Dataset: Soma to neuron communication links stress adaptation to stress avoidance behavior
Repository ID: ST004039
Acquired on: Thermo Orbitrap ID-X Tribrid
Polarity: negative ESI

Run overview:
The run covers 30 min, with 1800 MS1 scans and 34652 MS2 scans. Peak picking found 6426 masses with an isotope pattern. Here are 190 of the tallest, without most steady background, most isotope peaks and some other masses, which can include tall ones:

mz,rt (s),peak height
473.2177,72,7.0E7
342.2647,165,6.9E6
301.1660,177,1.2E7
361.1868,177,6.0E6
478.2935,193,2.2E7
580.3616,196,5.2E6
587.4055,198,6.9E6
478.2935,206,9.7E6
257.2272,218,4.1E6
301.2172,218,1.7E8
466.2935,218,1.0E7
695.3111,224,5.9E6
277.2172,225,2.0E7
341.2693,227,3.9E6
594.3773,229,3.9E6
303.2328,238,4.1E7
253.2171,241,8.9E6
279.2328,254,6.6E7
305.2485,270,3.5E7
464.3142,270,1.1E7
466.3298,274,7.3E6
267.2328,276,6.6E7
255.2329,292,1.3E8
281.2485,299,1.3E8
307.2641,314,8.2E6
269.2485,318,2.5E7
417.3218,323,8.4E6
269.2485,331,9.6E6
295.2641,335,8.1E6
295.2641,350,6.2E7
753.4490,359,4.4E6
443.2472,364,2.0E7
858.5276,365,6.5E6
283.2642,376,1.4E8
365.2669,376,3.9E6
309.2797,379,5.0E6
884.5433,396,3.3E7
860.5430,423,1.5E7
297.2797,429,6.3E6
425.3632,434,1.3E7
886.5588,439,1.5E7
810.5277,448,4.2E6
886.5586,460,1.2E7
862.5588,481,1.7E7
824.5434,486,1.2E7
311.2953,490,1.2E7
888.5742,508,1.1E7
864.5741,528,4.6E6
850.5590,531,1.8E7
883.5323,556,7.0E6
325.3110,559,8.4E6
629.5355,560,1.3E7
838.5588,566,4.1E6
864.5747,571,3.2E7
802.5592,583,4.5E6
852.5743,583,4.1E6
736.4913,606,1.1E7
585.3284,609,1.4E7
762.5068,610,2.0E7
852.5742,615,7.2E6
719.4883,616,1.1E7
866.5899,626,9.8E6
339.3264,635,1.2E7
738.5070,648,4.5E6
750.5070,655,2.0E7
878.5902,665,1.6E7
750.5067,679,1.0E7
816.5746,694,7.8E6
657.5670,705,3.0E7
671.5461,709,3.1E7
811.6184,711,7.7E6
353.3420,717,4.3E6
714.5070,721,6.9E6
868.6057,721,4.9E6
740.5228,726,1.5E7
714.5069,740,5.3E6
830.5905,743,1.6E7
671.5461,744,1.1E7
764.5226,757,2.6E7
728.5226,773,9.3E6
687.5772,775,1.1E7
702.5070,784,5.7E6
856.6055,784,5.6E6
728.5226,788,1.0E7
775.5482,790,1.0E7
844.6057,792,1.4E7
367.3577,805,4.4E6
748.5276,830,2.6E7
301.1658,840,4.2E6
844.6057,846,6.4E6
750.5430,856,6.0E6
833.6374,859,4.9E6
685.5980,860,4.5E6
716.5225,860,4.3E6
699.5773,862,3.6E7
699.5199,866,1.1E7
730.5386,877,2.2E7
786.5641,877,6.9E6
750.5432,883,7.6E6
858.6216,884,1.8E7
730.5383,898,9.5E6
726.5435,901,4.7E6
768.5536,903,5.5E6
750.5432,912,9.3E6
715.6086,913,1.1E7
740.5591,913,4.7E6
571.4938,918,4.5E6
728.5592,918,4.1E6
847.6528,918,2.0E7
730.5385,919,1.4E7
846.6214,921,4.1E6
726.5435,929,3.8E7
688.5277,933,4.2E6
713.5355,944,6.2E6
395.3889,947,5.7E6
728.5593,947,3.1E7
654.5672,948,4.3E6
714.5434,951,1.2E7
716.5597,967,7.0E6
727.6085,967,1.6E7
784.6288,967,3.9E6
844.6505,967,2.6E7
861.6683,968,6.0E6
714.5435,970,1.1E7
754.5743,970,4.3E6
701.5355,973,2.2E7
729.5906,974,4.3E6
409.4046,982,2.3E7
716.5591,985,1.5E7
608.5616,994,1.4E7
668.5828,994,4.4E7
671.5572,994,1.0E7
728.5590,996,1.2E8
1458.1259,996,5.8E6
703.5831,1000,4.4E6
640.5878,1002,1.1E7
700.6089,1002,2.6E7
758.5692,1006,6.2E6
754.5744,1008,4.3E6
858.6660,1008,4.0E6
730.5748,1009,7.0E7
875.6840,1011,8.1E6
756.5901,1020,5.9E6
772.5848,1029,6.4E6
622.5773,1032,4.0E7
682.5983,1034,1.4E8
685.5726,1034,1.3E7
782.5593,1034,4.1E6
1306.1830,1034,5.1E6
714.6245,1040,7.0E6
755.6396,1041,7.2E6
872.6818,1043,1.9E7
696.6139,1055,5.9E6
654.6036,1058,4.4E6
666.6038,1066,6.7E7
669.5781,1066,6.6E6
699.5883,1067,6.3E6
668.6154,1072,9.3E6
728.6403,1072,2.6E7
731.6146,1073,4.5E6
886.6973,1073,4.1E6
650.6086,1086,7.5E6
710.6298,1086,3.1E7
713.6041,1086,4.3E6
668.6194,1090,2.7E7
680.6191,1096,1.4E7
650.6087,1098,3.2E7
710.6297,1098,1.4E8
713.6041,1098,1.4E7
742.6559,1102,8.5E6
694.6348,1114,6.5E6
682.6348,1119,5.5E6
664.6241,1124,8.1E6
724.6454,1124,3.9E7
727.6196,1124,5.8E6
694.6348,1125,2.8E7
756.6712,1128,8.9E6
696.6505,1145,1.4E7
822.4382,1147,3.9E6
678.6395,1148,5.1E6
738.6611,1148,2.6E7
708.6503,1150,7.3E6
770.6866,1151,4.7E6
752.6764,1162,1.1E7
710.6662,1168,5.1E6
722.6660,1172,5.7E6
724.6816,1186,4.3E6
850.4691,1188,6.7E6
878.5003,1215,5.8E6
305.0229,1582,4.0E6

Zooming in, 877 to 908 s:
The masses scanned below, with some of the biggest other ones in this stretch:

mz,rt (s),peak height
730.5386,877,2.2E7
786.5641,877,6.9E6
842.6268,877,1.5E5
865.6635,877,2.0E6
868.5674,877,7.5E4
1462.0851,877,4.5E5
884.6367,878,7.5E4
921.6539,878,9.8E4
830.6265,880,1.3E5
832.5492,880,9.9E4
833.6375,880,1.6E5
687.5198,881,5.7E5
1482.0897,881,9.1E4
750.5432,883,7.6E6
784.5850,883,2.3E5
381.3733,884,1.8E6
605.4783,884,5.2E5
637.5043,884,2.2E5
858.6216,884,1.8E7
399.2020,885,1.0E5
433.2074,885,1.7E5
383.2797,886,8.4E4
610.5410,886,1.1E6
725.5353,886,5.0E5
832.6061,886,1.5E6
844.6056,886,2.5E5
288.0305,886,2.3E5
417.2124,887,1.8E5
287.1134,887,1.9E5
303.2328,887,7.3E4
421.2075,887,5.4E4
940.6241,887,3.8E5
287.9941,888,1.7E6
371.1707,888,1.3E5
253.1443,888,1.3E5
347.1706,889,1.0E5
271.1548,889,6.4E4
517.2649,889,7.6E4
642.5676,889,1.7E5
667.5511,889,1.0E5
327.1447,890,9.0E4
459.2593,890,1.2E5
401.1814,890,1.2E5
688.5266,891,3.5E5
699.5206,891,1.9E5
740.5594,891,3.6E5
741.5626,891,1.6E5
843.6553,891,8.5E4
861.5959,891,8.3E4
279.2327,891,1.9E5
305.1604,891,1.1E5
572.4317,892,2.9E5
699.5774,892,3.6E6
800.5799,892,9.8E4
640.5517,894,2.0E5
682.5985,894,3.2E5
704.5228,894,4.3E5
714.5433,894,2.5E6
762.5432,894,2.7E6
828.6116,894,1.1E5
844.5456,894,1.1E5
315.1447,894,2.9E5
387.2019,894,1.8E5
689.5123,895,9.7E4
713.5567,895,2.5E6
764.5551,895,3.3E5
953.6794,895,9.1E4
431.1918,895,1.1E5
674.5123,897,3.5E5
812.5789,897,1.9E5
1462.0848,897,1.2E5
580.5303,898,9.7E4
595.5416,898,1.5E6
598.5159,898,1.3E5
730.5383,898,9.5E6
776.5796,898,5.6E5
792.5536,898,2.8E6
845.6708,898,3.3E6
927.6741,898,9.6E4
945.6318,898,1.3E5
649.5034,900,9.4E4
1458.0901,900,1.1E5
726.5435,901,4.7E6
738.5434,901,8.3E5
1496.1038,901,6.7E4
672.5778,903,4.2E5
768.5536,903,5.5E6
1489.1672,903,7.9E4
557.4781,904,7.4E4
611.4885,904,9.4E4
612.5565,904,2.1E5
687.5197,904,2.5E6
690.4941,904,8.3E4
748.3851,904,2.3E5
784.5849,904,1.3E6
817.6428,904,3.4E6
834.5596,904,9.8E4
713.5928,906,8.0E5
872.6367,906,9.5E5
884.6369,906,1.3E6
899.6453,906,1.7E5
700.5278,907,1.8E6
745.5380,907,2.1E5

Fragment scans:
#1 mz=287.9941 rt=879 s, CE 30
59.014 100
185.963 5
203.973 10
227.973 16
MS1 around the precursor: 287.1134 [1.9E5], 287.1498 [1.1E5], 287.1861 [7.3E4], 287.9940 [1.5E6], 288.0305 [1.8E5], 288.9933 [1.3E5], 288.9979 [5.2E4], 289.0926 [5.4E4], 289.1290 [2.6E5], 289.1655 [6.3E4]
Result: Precursor loses C2H4O2 to 227.973. Tentative formulas, best first: C8H8N3O5P2- 0.65; C6H11NO8PS- 0.25. Top candidate: [M-H]- of C8H9N3O5P2. Assuming C8H8N3O5P2-: peaks explained: 227.973 C6H4N3O3P2-, 203.973 C4H4N3O3P2-, 59.014 C2H3O2-.

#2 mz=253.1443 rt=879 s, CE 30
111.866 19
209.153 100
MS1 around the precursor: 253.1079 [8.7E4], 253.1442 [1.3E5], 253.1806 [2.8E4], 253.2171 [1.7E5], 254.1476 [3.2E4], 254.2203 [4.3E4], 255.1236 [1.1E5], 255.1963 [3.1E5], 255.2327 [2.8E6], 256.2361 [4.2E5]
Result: The ion is C14H21O4-. This scan alone may not settle the call. The spectrum may be mixed.

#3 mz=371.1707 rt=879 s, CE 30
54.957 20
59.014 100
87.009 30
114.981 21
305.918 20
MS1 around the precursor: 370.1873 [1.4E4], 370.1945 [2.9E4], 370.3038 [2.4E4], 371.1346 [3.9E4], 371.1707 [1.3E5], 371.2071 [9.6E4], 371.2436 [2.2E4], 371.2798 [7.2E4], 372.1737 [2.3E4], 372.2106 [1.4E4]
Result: Best ion formula, uncertain: C18H27O8-. The spectrum may be mixed.
Peak formulas, by exact mass: 87.009 C3H3O3-; 59.014 C2H3O2-

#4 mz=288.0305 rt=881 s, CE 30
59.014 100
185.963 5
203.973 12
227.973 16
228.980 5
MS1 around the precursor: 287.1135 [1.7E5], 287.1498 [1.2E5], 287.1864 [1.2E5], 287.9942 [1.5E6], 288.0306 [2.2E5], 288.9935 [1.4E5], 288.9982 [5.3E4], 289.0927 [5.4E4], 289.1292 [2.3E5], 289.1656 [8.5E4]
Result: Tentative formulas, best first: C11H12Cl2N3O2- 0.66. Top candidate: [M-H]- of C11H13Cl2N3O2. Assuming C11H12Cl2N3O2-: fragment formulas: 227.973 C8H4Cl2N3O-, 203.973 C6H4Cl2N3O-, 185.963 C6H2Cl2N3-, 59.014 C2H3O2-. The spectrum may be mixed.

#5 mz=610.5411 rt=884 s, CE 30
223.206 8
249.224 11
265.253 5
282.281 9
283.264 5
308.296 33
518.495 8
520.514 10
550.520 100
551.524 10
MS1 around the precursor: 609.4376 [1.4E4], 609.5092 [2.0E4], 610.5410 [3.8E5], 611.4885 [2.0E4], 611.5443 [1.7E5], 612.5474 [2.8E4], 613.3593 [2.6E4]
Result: Ion C37H72NO5-, likely [M+CH3COO]- of C35H69NO3; structure open. Likely class: Sphingolipids.
Peak formulas, by exact mass: 550.520 C35H68NO3- loss of C2H4O2; 518.495 C34H64NO2- loss of C3H8O3; 308.296 C20H38NO-; 283.264 C18H35O2-; 265.253 C18H33O-; 223.206 C15H27O-

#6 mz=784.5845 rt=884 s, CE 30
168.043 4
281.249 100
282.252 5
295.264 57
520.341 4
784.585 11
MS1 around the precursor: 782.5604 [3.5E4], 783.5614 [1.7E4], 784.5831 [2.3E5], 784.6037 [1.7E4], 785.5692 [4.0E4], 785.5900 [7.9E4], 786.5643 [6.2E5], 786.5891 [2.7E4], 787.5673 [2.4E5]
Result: Ion C44H83NO8P-, likely [M-H]- of C44H84NO8P; structure open. Likely class: Glycerophospholipids.
Peak formulas, by exact mass: 784.585 C44H83NO8P- precursor; 295.264 C19H35O2-; 281.249 C18H33O2-

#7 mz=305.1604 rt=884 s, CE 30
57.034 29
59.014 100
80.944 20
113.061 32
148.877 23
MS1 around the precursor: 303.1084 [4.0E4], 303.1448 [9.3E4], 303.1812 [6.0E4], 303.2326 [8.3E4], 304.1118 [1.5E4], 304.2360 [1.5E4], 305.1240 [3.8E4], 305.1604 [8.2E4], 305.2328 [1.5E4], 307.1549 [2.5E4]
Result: Best ion formula, uncertain: C14H25O7-.
Peak formulas, by exact mass: 113.061 C6H9O2-; 59.014 C2H3O2-; 57.034 C3H5O-

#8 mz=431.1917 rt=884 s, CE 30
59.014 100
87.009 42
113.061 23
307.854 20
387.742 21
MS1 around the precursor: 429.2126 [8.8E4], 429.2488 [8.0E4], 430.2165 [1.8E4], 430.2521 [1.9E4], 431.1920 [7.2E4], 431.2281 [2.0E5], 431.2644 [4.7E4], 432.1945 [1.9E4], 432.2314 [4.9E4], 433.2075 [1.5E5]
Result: Best ion formula, uncertain: C20H31O10-. The spectrum may be mixed.
Peak formulas, by exact mass: 113.061 C6H9O2-; 87.009 C3H3O3-; 59.014 C2H3O2-

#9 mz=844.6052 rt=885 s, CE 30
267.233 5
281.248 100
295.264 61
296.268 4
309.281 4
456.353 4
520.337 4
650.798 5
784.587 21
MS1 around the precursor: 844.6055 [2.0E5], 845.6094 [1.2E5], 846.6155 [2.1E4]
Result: PC 18:1_19:1, C45H86NO8P, [M+HCOO]-; phosphatidylcholine by its class-specific fragments.
Peak formulas, by exact mass: 784.587 C44H83NO8P- loss of C2H4O2; 295.264 C19H35O2-; 281.248 C18H33O2-; 267.233 C17H31O2-

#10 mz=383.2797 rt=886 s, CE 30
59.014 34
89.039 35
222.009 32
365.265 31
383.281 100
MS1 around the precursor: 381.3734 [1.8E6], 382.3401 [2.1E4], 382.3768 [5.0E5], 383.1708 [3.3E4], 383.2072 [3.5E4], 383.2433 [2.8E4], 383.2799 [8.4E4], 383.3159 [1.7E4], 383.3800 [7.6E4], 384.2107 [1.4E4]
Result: The ion is C22H39O5-.
Peak formulas, by exact mass: 383.281 C22H39O5- precursor; 89.039 C7H5-; 59.014 C2H3O2-

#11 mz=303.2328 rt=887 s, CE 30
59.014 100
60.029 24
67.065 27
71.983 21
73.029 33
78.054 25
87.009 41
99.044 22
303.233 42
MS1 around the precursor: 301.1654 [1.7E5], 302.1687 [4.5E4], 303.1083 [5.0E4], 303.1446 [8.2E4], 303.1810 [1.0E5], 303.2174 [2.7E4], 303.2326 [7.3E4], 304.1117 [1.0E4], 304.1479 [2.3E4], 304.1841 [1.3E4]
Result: The ion is C20H31O2-. Possibly formed in the source.
Peak formulas, by exact mass: 303.233 C20H31O2- precursor; 99.044 C5H7O2-; 73.029 C3H5O2-; 59.014 C2H3O2-

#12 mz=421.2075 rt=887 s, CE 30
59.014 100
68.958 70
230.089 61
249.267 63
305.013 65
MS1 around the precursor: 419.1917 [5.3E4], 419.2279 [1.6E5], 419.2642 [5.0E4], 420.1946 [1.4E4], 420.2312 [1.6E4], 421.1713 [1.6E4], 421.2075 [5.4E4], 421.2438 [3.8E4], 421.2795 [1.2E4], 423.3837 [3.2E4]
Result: Best ion formula, uncertain: C19H33O10-. This scan alone may not settle the call. Some main peaks are unassigned, so the spectrum may be mixed. The spectrum may be mixed.

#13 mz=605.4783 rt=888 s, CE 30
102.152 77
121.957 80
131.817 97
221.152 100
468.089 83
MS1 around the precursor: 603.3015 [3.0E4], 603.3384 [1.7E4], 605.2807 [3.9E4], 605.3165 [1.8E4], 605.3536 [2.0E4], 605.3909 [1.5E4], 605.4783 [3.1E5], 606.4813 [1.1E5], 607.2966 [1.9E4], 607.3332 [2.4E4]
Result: Best ion formula, uncertain: C37H65O6-. This scan alone may not settle the call. Some main peaks are unassigned, so the spectrum may be mixed.

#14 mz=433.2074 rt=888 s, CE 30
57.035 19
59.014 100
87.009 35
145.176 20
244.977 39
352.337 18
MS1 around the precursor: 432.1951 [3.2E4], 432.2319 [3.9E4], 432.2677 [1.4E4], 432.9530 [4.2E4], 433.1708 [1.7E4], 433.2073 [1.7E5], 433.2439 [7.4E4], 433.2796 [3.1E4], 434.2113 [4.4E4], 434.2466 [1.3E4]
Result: Best ion formula, uncertain: C20H33O10-. This scan alone may not settle the call.
Peak formulas, by exact mass: 87.009 C3H3O3-; 59.014 C2H3O2-; 57.035 C3H5O-

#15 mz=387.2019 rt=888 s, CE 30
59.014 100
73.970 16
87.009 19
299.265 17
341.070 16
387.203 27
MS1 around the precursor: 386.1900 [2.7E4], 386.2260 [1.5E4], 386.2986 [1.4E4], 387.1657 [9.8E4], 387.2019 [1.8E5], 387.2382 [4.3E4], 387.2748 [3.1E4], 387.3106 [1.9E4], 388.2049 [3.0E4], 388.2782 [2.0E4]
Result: Best ion formula, uncertain: C19H31O8-. The spectrum may be mixed.
Peak formulas, by exact mass: 387.203 C19H31O8- precursor; 87.009 C3H3O3-; 59.014 C2H3O2-

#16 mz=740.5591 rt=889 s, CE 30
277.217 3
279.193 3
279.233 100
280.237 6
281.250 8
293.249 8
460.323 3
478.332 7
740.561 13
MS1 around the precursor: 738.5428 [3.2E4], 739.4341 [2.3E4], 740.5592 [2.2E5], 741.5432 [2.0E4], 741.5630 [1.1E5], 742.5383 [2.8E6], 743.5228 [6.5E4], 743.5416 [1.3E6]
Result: Best ion formula, uncertain: C42H79NO7P-.
Peak formulas, by exact mass: 740.561 C42H79NO7P- precursor; 293.249 C19H33O2-; 279.233 C18H31O2-

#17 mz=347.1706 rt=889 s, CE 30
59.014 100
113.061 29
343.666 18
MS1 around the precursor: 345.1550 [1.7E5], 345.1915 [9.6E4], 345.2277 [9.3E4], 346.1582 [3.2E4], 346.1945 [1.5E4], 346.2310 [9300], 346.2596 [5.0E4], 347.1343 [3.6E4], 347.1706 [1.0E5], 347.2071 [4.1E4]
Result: The ion is C16H27O8-.
Peak formulas, by exact mass: 113.061 C6H9O2-; 59.014 C2H3O2-

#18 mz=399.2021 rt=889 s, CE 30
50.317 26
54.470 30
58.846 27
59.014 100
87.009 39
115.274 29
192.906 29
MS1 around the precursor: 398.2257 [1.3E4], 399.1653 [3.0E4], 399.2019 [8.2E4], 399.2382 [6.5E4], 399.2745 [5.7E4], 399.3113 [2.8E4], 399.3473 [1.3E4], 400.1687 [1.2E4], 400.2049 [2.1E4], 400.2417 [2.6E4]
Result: Best ion formula, uncertain: C20H31O8-. Some main peaks are unassigned, so the spectrum may be mixed. The spectrum may be mixed.

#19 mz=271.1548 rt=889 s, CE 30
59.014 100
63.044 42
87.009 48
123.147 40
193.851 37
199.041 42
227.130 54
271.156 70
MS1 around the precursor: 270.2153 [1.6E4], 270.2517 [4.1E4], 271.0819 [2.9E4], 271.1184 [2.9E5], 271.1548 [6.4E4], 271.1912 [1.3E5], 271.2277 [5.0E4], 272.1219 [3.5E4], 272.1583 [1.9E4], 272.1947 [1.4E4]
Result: Best ion formula, uncertain: C14H23O5-. The spectrum may be mixed.
Peak formulas, by exact mass: 271.156 C14H23O5- precursor; 227.130 C12H19O4- loss of C2H4O; 87.009 C3H3O3-; 59.014 C2H3O2-

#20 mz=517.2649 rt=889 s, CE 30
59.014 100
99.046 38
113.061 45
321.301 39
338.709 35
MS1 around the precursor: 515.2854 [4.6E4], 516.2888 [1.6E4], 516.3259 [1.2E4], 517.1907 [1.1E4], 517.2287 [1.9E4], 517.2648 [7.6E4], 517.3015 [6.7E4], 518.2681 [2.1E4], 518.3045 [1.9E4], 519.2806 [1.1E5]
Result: Best ion formula, uncertain: C25H41O11-. This scan alone may not settle the call. The spectrum may be mixed.
Peak formulas, by exact mass: 113.061 C6H9O2-; 99.046 C5H7O2-; 59.014 C2H3O2-

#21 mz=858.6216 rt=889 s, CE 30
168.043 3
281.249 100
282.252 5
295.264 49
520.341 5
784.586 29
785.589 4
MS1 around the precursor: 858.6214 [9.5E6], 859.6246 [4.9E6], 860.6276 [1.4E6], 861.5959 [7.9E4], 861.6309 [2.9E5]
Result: phosphatidylcholine; PC 18:1_19:1; C45H86NO8P; [M+CH3COO]-.
Peak formulas, by exact mass: 784.586 C44H83NO8P- loss of C3H6O2; 520.341 C26H51NO7P-; 295.264 C19H35O2-; 281.249 C18H33O2-

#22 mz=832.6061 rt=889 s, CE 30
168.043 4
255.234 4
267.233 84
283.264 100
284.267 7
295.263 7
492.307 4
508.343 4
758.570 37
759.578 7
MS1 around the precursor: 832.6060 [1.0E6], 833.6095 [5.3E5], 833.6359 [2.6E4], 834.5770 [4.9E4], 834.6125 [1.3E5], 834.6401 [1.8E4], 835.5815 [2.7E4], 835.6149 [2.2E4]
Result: Level 3: PC 17:1_18:0 | C43H84NO8P | [M+CH3COO]-. Chain lengths come from the fragments; sn-positions and double-bond positions are open.
Peak formulas, by exact mass: 758.570 C42H81NO8P- loss of C3H6O2; 295.263 C19H35O2-; 283.264 C18H35O2-; 267.233 C17H31O2-; 168.043 C4H11NO4P-

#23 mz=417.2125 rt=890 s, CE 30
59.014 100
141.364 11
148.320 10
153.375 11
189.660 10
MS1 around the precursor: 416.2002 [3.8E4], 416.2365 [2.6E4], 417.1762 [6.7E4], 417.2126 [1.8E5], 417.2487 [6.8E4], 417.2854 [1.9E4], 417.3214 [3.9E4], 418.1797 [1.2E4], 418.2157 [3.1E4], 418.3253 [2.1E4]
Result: The ion is C20H33O9-. This scan alone may not settle the call. The spectrum may be mixed.
Peak formulas, by exact mass: 59.014 C2H3O2-

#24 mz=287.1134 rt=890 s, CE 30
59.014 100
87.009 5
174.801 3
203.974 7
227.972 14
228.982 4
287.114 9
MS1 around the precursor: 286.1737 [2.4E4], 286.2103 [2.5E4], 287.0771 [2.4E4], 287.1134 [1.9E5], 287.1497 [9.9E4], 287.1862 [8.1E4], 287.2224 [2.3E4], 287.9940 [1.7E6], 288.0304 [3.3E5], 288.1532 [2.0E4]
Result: Best ion formula, uncertain: C13H19O7-. The spectrum may be mixed.
Peak formulas, by exact mass: 287.114 C13H19O7- precursor; 87.009 C3H3O3-; 59.014 C2H3O2-

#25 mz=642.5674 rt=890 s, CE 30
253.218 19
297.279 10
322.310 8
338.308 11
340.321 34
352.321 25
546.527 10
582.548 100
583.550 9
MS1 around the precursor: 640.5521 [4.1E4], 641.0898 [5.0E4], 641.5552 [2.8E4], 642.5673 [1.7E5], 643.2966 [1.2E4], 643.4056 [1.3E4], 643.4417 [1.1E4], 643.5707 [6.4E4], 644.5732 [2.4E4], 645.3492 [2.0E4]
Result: Ion C38H76NO6-, likely [M+CH3COO]- of C36H73NO4; structure open. Likely class: Sphingolipids.
Peak formulas, by exact mass: 582.548 C36H72NO4- loss of C2H4O2; 352.321 C22H42NO2-; 297.279 C19H37O2-; 253.218 C16H29O2-

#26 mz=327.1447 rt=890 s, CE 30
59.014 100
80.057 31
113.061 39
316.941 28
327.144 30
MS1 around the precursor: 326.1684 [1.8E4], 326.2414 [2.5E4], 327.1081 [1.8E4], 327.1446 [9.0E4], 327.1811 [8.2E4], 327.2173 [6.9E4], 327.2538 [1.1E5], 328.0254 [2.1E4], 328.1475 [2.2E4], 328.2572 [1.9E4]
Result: Best ion formula, uncertain: C16H23O7-. The spectrum may be mixed.
Peak formulas, by exact mass: 327.144 C16H23O7- precursor; 113.061 C6H9O2-; 59.014 C2H3O2-

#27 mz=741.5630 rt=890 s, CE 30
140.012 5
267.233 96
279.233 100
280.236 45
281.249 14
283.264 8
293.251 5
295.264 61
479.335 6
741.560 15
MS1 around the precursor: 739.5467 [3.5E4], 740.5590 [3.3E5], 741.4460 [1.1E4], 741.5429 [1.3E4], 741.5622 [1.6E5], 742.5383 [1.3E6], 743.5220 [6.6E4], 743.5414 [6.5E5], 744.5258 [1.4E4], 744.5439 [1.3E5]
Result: Best ion formula, uncertain: C42H79NO7P-.

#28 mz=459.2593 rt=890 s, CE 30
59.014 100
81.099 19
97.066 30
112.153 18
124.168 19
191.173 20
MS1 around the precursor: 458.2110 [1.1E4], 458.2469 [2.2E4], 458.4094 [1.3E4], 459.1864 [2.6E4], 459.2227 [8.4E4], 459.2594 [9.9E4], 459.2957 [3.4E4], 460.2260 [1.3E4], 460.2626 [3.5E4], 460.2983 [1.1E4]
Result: Best ion formula, uncertain: C23H39O9-. The spectrum may be mixed.
Peak formulas, by exact mass: 97.066 C6H9O-; 59.014 C2H3O2-

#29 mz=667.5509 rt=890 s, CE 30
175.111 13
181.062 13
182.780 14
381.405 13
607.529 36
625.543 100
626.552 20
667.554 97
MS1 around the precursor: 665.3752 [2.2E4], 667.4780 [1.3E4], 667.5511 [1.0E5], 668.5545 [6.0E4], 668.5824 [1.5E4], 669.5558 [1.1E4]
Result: Best ion formula, uncertain: C40H75O7-.
Peak formulas, by exact mass: 667.554 C40H75O7- precursor; 625.543 C38H73O6- loss of C2H2O; 607.529 C38H71O5- loss of C2H4O2

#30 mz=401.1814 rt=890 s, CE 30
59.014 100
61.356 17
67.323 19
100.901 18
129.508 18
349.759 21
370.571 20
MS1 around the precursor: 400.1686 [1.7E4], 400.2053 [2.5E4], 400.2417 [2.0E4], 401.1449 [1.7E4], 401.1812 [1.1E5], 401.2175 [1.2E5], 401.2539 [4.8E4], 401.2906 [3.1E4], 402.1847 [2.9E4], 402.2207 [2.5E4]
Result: The ion is C19H29O9-. This scan alone may not settle the call. Some main peaks are unassigned, so the spectrum may be mixed. The spectrum may be mixed.

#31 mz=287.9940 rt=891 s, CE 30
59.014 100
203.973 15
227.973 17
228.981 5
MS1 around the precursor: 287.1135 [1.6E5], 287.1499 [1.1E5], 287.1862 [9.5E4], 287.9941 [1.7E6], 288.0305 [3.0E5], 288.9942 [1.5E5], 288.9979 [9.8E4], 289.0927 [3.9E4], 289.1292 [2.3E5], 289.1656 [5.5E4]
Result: Precursor loses C2H4O2 to 227.973. Tentative formulas, best first: C8H8N3O5P2- 0.68; C6H11NO8PS- 0.15. Top candidate: [M-H]- of C8H9N3O5P2. Assuming C8H8N3O5P2-: peaks explained: 227.973 C6H4N3O3P2-, 203.973 C4H4N3O3P2-, 59.014 C2H3O2-.

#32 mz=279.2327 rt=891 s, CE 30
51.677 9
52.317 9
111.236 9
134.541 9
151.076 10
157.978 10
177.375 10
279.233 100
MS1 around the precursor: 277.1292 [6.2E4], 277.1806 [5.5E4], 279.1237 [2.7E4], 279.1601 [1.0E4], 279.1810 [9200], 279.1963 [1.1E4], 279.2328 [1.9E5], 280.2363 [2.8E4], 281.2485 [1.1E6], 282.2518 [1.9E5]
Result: Best ion formula, uncertain: C18H31O2-. This scan alone may not settle the call.

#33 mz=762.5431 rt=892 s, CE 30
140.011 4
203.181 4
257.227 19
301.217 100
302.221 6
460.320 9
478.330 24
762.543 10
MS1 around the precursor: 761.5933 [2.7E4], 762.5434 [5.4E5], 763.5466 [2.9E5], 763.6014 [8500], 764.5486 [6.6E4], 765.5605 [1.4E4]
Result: The ion is C44H77NO7P-. Likely class: Glycerophospholipids.
Peak formulas, by exact mass: 762.543 C44H77NO7P- precursor; 478.330 C24H49NO6P-; 460.320 C24H47NO5P-; 301.217 C20H29O2-; 257.227 C19H29-; 140.011 C2H7NO4P-

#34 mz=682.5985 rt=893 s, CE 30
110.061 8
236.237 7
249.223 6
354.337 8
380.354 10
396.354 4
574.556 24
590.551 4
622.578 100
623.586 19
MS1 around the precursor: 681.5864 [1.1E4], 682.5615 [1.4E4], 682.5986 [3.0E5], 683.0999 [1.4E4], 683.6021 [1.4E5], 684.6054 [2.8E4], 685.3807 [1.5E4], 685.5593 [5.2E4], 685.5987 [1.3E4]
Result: The ion is C41H80NO6-.
Peak formulas, by exact mass: 622.578 C39H76NO4- loss of C2H4O2; 590.551 C38H72NO3- loss of C3H8O3; 574.556 C38H72NO2-; 380.354 C24H46NO2-; 354.337 C22H44NO2-; 110.061 C6H8NO-

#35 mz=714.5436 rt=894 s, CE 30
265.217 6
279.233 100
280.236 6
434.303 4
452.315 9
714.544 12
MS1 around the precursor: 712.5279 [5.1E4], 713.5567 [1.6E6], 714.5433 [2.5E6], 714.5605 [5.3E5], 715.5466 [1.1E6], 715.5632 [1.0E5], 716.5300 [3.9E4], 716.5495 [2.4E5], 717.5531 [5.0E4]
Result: Ion C40H77NO7P-, likely [M-H]- of C40H78NO7P; structure open. Likely class: Glycerophospholipids.
Peak formulas, by exact mass: 714.544 C40H77NO7P- precursor; 452.315 C22H47NO6P-; 279.233 C18H31O2-; 265.217 C17H29O2-

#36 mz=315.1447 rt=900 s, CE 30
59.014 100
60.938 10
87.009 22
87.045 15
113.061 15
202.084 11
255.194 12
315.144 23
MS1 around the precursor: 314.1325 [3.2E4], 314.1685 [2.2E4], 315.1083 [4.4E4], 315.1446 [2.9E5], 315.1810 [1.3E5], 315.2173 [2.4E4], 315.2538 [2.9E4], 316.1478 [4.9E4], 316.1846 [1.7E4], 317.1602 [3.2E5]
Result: The ion is C15H23O7-.
Peak formulas, by exact mass: 315.144 C15H23O7- precursor; 113.061 C6H9O2-; 87.045 C4H7O2-; 87.009 C3H3O3-; 59.014 C2H3O2-

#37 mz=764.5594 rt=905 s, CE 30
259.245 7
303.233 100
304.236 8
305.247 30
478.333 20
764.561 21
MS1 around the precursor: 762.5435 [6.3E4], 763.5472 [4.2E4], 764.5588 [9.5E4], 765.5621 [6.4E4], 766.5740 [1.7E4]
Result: Ion C44H79NO7P-, likely [M-H]- of C44H80NO7P; structure open. Likely class: Glycerophospholipids.
Peak formulas, by exact mass: 764.561 C44H79NO7P- precursor; 305.247 C20H33O2-; 303.233 C20H31O2-

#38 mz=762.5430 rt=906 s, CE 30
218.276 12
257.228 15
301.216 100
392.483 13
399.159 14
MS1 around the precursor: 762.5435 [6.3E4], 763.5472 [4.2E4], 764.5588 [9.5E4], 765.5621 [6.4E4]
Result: Probably PC O-36:6, C44H78NO7P, as [M-H]-.
Peak formulas, by exact mass: 301.216 C20H29O2-; 257.228 C19H29-

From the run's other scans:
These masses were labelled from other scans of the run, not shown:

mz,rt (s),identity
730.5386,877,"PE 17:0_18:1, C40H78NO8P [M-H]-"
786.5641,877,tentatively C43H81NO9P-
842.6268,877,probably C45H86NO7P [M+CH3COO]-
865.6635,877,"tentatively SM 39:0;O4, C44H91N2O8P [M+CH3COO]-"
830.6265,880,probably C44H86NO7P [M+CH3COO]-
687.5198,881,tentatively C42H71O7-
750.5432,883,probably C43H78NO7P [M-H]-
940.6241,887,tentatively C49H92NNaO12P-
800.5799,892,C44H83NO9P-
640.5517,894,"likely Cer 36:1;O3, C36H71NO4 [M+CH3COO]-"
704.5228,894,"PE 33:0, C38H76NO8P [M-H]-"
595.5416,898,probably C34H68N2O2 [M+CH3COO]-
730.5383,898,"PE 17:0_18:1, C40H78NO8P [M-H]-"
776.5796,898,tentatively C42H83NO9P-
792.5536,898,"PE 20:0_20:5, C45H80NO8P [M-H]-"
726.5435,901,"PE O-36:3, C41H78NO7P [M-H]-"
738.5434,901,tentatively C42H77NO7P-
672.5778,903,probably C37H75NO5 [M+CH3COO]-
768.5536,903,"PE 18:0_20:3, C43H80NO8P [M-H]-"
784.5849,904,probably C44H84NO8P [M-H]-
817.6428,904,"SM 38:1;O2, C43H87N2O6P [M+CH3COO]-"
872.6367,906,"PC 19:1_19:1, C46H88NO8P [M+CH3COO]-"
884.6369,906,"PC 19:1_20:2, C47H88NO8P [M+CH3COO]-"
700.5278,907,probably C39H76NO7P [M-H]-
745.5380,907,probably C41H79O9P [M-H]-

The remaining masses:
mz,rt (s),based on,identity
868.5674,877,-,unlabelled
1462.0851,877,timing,probably [2M-H]- of the molecule that gives 730.5386 (PE 17:0_18:1)
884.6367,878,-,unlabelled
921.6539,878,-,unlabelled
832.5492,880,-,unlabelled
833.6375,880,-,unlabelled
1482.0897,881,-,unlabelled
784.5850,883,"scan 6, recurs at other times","probably C44H84NO8P [M-H]- (perhaps background, or a peak's tail)"
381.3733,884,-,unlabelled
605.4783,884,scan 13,tentatively C37H65O6- (the spectrum may be mixed)
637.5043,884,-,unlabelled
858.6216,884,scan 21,"PC 18:1_19:1, C45H86NO8P [M+CH3COO]-"
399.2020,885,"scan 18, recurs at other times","tentatively C20H31O8- (the spectrum may be mixed) (perhaps background, or a peak's tail)"
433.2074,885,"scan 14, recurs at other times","tentatively C20H33O10- (perhaps background, or a peak's tail)"
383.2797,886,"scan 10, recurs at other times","C22H39O5- (perhaps background, or a peak's tail)"
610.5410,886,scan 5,probably C35H69NO3 [M+CH3COO]-
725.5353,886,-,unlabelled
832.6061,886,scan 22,"PC 17:1_18:0, C43H84NO8P [M+CH3COO]-"
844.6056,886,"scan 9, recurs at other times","PC 18:1_19:1, C45H86NO8P [M+HCOO]- (perhaps background, or a peak's tail)"
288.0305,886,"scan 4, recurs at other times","unlabelled (perhaps background, or a peak's tail)"
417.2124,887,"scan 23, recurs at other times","probably C20H33O9- (the spectrum may be mixed) (perhaps background, or a peak's tail)"
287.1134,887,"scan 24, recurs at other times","tentatively C13H19O7- (the spectrum may be mixed) (perhaps background, or a peak's tail)"
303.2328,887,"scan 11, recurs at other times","probably C20H31O2- (perhaps background, or a peak's tail)"
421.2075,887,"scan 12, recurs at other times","tentatively C19H33O10- (the spectrum may be mixed) (perhaps background, or a peak's tail)"
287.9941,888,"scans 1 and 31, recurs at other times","unlabelled (perhaps background, or a peak's tail)"
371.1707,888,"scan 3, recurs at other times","tentatively C18H27O8- (the spectrum may be mixed) (perhaps background, or a peak's tail)"
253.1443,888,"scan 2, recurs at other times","probably C14H21O4- (the spectrum may be mixed) (perhaps background, or a peak's tail)"
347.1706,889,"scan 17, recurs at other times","C16H27O8- (perhaps background, or a peak's tail)"
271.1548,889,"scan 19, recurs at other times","tentatively C14H23O5- (the spectrum may be mixed) (perhaps background, or a peak's tail)"
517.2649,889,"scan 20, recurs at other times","tentatively C25H41O11- (the spectrum may be mixed) (perhaps background, or a peak's tail)"
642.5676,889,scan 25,probably C36H73NO4 [M+CH3COO]-
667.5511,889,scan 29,tentatively C40H75O7-
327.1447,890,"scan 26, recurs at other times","tentatively C16H23O7- (the spectrum may be mixed) (perhaps background, or a peak's tail)"
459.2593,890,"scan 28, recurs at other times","tentatively C23H39O9- (the spectrum may be mixed) (perhaps background, or a peak's tail)"
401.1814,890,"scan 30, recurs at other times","probably C19H29O9- (the spectrum may be mixed) (perhaps background, or a peak's tail)"
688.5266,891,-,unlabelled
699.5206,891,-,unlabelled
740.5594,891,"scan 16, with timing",probably [M-H]- of the molecule that gives 800.5799 (C42H80NO7P)
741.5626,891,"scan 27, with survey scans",probably an isotope peak of 740.5594
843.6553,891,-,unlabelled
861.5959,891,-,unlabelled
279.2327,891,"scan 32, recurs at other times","tentatively C18H31O2- (perhaps background, or a peak's tail)"
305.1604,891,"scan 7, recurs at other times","tentatively C14H25O7- (perhaps background, or a peak's tail)"
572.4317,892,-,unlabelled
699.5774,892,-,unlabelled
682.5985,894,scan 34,C41H80NO6-
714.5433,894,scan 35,probably C40H78NO7P [M-H]-
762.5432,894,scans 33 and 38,"likely PC O-36:6, C44H78NO7P [M-H]-"
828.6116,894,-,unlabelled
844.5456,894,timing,probably [M-H+CH3COONa]- of the molecule that gives 762.5432 (likely PC O-36:6)
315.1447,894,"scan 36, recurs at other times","C15H23O7- (perhaps background, or a peak's tail)"
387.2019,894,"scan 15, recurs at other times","tentatively C19H31O8- (the spectrum may be mixed) (perhaps background, or a peak's tail)"
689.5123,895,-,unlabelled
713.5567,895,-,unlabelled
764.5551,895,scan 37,probably C44H80NO7P [M-H]-
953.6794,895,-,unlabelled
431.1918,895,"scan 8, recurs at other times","tentatively C20H31O10- (the spectrum may be mixed) (perhaps background, or a peak's tail)"
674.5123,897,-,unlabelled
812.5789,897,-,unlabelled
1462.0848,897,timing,probably [2M-H]- of the molecule that gives 730.5383 (PE 17:0_18:1)
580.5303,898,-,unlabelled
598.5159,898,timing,probably [M+NO3]- of the molecule that gives 595.5416 (C34H68N2O2)
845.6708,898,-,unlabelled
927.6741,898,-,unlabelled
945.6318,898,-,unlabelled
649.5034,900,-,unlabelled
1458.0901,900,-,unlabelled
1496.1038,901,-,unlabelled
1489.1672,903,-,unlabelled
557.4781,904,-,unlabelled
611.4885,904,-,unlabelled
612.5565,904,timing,probably [M-H]- of the molecule that gives 672.5778 (C37H75NO5)
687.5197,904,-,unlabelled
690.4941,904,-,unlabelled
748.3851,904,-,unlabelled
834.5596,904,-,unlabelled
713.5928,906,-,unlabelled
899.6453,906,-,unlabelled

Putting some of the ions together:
- At 877 s, 2 masses probably come from one molecule, PE 17:0_18:1 (C40H78NO8P): 730.5386 [M-H]- and 1462.0851 [2M-H]-.
- At 892 s, 2 masses probably come from one molecule, C42H80NO7P: 800.5799 [M+CH3COO]- and 740.5594 [M-H]-.
- At 894 s, 2 masses probably come from one molecule, likely PC O-36:6 (C44H78NO7P): 762.5432 [M-H]- and 844.5456 [M-H+CH3COONa]-.
- At 898 s, 2 masses probably come from one molecule, PE 17:0_18:1 (C40H78NO8P): 730.5383 [M-H]- and 1462.0848 [2M-H]-.
- At 898 s, 2 masses probably come from one molecule, C34H68N2O2: 595.5416 [M+CH3COO]- and 598.5159 [M+NO3]-.
- At 903 s, 2 masses probably come from one molecule, C37H75NO5: 672.5778 [M+CH3COO]- and 612.5565 [M-H]-.